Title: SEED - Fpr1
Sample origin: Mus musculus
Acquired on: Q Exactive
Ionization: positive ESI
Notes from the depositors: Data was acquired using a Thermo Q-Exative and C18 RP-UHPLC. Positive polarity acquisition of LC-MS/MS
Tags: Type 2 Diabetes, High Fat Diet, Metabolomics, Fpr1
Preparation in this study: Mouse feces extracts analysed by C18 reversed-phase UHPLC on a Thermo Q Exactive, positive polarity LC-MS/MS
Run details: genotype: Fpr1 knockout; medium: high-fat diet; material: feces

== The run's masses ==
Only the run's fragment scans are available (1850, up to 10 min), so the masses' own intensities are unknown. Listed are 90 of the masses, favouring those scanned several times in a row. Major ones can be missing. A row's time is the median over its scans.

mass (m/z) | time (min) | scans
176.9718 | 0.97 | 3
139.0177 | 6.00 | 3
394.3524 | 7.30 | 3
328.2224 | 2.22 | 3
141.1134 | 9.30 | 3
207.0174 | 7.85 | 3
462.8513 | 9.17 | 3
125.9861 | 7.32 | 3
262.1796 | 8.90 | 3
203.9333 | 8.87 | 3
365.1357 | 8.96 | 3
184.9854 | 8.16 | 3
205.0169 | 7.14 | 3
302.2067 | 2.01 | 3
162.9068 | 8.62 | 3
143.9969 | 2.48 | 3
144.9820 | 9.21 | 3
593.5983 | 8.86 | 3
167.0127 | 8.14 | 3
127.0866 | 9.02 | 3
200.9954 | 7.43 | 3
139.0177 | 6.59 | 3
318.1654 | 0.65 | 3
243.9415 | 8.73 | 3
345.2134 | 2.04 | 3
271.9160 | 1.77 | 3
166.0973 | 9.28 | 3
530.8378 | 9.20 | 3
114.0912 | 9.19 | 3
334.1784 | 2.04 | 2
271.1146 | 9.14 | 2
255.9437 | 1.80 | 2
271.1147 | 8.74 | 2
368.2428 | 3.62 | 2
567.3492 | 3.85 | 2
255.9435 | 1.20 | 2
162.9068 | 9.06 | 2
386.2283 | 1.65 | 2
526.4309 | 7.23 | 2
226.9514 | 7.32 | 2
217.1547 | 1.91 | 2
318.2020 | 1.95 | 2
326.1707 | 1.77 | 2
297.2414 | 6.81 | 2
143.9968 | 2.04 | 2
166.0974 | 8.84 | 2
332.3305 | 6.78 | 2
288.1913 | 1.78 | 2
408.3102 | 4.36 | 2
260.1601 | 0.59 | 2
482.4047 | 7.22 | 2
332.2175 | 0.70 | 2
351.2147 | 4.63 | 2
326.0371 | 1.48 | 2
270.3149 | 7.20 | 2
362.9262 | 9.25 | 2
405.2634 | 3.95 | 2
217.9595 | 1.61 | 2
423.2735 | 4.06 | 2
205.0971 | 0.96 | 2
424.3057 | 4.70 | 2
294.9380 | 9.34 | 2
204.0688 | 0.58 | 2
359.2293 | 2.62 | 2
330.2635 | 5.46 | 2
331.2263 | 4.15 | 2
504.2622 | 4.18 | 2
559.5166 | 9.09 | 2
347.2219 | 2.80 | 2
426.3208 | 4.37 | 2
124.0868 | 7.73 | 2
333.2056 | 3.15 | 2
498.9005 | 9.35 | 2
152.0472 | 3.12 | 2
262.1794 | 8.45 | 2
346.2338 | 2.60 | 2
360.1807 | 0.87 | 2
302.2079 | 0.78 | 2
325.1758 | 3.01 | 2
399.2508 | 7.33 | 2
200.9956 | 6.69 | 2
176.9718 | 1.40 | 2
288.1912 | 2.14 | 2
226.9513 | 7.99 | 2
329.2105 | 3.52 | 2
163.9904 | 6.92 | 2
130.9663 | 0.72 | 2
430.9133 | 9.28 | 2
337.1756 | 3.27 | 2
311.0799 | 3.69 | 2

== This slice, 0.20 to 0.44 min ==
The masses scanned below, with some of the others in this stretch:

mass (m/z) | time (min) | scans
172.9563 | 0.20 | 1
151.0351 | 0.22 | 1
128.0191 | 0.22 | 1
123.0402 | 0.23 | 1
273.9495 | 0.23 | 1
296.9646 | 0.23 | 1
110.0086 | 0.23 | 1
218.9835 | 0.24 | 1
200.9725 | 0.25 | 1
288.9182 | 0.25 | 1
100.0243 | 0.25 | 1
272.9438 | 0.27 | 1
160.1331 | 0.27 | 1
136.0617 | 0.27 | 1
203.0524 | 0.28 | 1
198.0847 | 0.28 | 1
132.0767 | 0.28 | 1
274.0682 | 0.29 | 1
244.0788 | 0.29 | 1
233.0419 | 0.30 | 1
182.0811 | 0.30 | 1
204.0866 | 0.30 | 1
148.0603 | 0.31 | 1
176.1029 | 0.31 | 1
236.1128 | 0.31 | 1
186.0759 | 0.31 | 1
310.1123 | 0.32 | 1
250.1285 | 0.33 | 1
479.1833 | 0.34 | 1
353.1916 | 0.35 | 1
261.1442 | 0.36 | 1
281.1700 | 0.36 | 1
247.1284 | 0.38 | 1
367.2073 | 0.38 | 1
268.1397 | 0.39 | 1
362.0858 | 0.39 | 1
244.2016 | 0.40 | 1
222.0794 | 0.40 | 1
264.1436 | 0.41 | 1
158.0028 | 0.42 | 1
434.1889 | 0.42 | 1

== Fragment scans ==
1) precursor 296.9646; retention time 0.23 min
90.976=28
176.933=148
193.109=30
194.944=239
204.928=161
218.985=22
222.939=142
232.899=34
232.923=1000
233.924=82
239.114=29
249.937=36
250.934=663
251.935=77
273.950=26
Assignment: Reads as inorganic or metal-containing ion.

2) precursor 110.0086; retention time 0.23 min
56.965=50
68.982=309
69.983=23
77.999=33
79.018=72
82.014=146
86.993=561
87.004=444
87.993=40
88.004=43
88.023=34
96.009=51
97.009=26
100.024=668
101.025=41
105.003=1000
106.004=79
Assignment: Probably not a sample metabolite as such: magnesium adduct ion, MgC3H4NO2+.

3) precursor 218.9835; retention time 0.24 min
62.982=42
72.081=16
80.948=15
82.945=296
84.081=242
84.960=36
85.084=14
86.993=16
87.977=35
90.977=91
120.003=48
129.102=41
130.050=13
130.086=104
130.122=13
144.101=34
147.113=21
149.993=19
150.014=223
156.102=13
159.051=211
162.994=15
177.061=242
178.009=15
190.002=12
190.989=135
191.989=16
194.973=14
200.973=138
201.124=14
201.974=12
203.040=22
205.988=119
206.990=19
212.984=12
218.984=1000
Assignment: Best ion formula, uncertain: C7H4N2NaO3S+. The call may need more than this one scan.

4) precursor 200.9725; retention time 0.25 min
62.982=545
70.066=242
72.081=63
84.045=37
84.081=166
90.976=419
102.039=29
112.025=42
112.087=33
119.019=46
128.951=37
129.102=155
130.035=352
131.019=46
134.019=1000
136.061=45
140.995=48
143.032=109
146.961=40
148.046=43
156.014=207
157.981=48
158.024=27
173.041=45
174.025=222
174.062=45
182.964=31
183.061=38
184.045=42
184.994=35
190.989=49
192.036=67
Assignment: Probably not a sample metabolite as such: iron adduct ion, FeC5H7NO4+. This scan alone may not settle the call.

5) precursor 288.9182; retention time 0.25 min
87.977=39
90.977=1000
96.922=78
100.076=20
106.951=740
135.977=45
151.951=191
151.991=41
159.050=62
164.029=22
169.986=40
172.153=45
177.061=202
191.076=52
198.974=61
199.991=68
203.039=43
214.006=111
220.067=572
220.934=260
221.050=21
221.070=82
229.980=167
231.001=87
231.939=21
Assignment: Reads as inorganic or metal-containing ion.

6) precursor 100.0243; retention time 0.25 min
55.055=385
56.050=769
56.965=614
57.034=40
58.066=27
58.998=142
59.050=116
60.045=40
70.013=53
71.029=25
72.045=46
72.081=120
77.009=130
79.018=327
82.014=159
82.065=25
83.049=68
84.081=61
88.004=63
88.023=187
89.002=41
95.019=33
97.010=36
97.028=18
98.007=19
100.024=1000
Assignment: Neutral losses: H2O to 82.014.

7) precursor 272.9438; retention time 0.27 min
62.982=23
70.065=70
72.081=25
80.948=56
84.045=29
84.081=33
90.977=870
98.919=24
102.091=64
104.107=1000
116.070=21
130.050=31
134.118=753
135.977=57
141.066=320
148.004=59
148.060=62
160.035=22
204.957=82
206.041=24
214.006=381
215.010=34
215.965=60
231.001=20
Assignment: Reads as inorganic or metal-containing ion. This scan alone may not settle the call.

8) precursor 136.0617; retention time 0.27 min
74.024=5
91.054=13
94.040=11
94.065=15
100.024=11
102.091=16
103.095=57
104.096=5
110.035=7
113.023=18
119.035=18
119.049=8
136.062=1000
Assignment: The ion is C5H6N5+.

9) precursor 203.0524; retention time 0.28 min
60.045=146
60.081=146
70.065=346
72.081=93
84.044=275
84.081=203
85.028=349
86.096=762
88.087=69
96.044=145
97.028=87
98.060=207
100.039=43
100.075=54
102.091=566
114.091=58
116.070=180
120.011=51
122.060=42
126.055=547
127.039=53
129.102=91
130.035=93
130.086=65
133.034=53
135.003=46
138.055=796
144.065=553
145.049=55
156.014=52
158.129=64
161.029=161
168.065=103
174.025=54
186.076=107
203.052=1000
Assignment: Small ions: 100.039 C4H6NO2+, 84.044 C4H6NO+, 60.045 C2H6NO+. Possible markers: 84.044 (glutamate or glutamine fragment).

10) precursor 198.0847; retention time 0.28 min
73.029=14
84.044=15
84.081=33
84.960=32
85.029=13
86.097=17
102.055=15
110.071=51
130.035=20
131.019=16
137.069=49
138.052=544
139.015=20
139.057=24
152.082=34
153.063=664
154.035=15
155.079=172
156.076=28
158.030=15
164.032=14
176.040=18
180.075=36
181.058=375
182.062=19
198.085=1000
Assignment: [M+Na]+, C6H13N3O3, NC(=O)NCCCC(N)C(=O)O, Citrulline [level 2].
Peaks:
  m/z 198.085 C6H13N3NaO3+ precursor
  m/z 181.058 C6H10N2NaO3+ (NH3 lost)
  m/z 180.075 C6H11N3NaO2+ (H2O lost)
  m/z 155.079 C5H12N2NaO2+ (HNCO lost)
  m/z 153.063 C5H10N2NaO2+ (CH3NO lost)
  m/z 138.052 C5H9NNaO2+ (CH4N2O lost)
  m/z 137.069 C5H10N2NaO+ (CH3NO2 lost)

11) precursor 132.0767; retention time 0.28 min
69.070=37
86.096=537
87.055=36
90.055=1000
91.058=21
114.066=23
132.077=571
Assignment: [M+H]+ of C4H9N3O2, probably Creatine, CN(CC(=O)O)C(=N)N.
Peaks:
  m/z 132.077 C4H10N3O2+ precursor
  m/z 90.055 C3H8NO2+ (CH2N2 lost)
Possible structures for C4H9N3O2 [M+H]+ (probability):
  Creatine, CN(CC(=O)O)C(=N)N 89%
  not listed 11%

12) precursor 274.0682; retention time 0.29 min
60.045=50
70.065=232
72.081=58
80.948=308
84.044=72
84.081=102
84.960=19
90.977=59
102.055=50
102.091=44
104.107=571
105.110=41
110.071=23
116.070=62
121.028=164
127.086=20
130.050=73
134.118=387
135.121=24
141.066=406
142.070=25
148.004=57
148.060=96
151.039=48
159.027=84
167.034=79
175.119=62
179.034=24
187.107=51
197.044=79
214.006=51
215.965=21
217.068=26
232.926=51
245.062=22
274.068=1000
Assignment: Small ions: 141.066 C6H9N2O2+, 134.118 C6H16NO2+, 130.050 C5H8NO3+, 116.070 C5H10NO2+, 104.107 C5H14NO+, 102.055 C4H8NO2+, 84.081 C5H10N+, 84.044 C4H6NO+, 72.081 C4H10N+, 70.065 C4H8N+, 60.045 C2H6NO+. Possible markers: 104.107 (choline), 84.081 (lysine or pipecolate immonium), 70.065 (proline immonium).

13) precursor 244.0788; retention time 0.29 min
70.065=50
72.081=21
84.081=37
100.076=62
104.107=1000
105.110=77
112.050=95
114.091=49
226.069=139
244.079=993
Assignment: Ion C8H15NNaO6+, likely [M+Na]+ of C8H15NO6; structure open.
Peaks:
  m/z 244.079 C8H15NNaO6+ precursor
  m/z 226.069 C8H13NNaO5+ (H2O lost)
  m/z 114.091 C6H12NO+
  m/z 104.107 C5H14NO+
  m/z 100.076 C5H10NO+
  m/z 70.065 C4H8N+

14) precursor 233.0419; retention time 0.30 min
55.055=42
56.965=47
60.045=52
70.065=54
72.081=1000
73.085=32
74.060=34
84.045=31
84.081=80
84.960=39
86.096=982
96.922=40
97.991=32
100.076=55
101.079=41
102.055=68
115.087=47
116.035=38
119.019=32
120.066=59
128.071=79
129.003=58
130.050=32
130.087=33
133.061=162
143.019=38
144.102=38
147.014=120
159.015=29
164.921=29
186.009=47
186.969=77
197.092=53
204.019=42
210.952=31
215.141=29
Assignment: Small ions: 102.055 C4H8NO2+, 84.081 C5H10N+, 72.081 C4H10N+, 70.065 C4H8N+, 60.045 C2H6NO+.

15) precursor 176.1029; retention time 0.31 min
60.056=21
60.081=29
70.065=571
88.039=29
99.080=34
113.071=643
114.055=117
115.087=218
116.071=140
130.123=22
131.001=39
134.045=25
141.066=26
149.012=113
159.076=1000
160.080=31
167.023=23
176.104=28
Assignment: Elutes with scan 10, and together they fit one molecule, C6H13N3O3, as [M+Na]+ there and [M+H]+ here. C6H13N3O3, seen as [M+H]+. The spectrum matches Citrulline, NC(=O)NCCCC(N)C(=O)O (MSI level 2). A positional isomer or stereoisomer could give the same spectrum.
Peaks:
  m/z 176.104 C6H14N3O3+ precursor
  m/z 159.076 C6H11N2O3+ (NH3 lost)
  m/z 141.066 C6H9N2O2+ (H2O + NH3 lost)
  m/z 116.071 C5H10NO2+ from *CCCC(N)C(=O)O
  m/z 115.087 C5H11N2O+ (CH3NO2 lost)
  m/z 114.055 C5H8NO2+ (CH6N2O lost)
  m/z 113.071 C5H9N2O+ (CH5NO2 lost)
  m/z 70.065 C4H8N+

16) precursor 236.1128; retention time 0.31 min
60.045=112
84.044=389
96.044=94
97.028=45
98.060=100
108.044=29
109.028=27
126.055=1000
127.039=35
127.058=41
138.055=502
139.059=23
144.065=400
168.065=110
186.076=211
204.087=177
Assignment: [M+H]+ of C9H17NO6; probably Methyl 2-acetamido-2-deoxy-glucopyranoside, COC1OC(CO)C(O)C(O)C1NC(C)=O or a near isomer.
Peaks:
  m/z 204.087 C8H14NO5+ (CH4O lost)
  m/z 186.076 C8H12NO4+
  m/z 168.065 C8H10NO3+
  m/z 144.065 C6H10NO3+ (C3H8O3 lost)
  m/z 138.055 C7H8NO2+
  m/z 126.055 C6H8NO2+
  m/z 98.060 C5H8NO+
  m/z 97.028 C5H5O2+
  m/z 96.044 C5H6NO+
  m/z 84.044 C4H6NO+
  m/z 60.045 C2H6NO+

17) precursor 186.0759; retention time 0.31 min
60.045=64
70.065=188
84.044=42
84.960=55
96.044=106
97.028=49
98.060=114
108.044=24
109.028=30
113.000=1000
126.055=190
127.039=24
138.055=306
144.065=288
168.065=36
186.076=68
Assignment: The ion is C8H12NO4+. Possibly formed in the source.
Peaks:
  m/z 186.076 C8H12NO4+ precursor
  m/z 144.065 C6H10NO3+ (C2H2O lost)
  m/z 138.055 C7H8NO2+ (CH4O2 lost)
  m/z 126.055 C6H8NO2+ (C2H4O2 lost)
  m/z 98.060 C5H8NO+ (C3H4O3 lost)
  m/z 97.028 C5H5O2+ (C3H7NO2 lost)
  m/z 96.044 C5H6NO+ (C3H6O3 lost)
  m/z 84.044 C4H6NO+
  m/z 70.065 C4H8N+
  m/z 60.045 C2H6NO+

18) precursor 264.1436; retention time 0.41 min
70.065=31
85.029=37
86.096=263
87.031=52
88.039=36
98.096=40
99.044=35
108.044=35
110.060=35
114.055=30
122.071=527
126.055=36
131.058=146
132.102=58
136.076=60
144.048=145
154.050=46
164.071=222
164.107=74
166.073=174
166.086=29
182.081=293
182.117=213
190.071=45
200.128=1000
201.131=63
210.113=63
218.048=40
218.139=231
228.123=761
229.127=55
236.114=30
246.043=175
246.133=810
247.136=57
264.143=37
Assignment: Ion C11H22NO6+, likely [M+H]+ of C11H21NO6; structure open. Likely class: Carboxylic acids and derivatives.
Peaks:
  m/z 264.143 C11H22NO6+ precursor
  m/z 246.133 C11H20NO5+ (H2O lost)
  m/z 228.123 C11H18NO4+ (2 H2O lost)
  m/z 218.139 C10H20NO4+ (CH2O2 lost)
  m/z 210.113 C11H16NO3+ (3 H2O lost)
  m/z 200.128 C10H18NO3+ (CH2O2 + H2O lost)
  m/z 190.071 C7H12NO5+ (C4H10O lost)
  m/z 182.117 C10H16NO2+
  m/z 182.081 C9H12NO3+
  m/z 164.107 C10H14NO+
  m/z 164.071 C9H10NO2+
  m/z 136.076 C8H10NO+
  m/z 132.102 C6H14NO2+
  m/z 86.096 C5H12N+
Possible structures for C11H21NO6 [M+H]+ (probability):
  CC(C)CC(NCC(=O)C(O)C(O)CO)C(=O)O 19%
  CC(C)CC(NCC1(O)OCC(O)C1O)C(=O)O (in silico) 6%
  not listed 75%

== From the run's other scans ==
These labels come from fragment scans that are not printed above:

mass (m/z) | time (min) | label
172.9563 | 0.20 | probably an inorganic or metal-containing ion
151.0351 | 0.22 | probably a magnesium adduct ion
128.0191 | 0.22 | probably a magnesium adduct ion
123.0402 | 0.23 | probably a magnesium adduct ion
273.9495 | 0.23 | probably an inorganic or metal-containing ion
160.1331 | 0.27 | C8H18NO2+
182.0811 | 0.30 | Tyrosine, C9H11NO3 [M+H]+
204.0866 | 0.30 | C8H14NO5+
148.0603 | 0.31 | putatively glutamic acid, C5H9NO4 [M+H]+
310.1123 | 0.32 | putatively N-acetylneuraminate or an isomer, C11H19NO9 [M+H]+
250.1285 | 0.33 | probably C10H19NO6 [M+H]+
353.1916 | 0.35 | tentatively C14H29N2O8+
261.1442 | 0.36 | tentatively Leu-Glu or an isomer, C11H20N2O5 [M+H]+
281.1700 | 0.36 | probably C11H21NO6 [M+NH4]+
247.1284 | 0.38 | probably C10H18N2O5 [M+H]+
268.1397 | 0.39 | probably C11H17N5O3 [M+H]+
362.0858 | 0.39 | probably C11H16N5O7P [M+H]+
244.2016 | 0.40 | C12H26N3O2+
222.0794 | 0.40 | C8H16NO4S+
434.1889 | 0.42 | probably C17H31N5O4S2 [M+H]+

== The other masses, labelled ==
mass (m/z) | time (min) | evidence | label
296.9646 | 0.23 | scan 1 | probably an inorganic or metal-containing ion
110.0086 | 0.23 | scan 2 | probably a magnesium adduct ion
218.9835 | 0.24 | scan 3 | tentatively C7H4N2NaO3S+
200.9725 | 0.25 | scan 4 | probably an iron adduct ion
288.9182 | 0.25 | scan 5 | probably an inorganic or metal-containing ion
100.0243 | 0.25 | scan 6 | not assigned
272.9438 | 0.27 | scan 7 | probably an inorganic or metal-containing ion
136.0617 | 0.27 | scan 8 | probably C5H6N5+
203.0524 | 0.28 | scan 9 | not assigned
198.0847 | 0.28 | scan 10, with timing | probably [M+Na]+ of the molecule that gives 176.1029 (putatively Citrulline)
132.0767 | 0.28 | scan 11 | likely Creatine, C4H9N3O2 [M+H]+
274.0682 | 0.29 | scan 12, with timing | probably [M+K]+ of the molecule that gives 236.1128 (likely Methyl 2-acetamido-2-deoxy-glucopyranoside or an isomer)
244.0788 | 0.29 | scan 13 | probably C8H15NO6 [M+Na]+
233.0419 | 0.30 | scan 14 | not assigned
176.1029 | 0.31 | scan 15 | putatively Citrulline, C6H13N3O3 [M+H]+
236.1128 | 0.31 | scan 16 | likely Methyl 2-acetamido-2-deoxy-glucopyranoside or an isomer, C9H17NO6 [M+H]+
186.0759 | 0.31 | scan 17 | C8H12NO4+
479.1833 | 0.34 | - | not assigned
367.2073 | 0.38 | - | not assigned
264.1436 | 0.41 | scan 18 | probably C11H21NO6 [M+H]+
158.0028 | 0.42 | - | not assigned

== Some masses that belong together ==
- At 0.31 min, 2 masses probably come from one molecule, putatively Citrulline (C6H13N3O3): 176.1029 [M+H]+ and 198.0847 [M+Na]+.
- At 0.31 min, 2 masses probably come from one molecule, likely Methyl 2-acetamido-2-deoxy-glucopyranoside or an isomer (C9H17NO6): 236.1128 [M+H]+ and 274.0682 [M+K]+.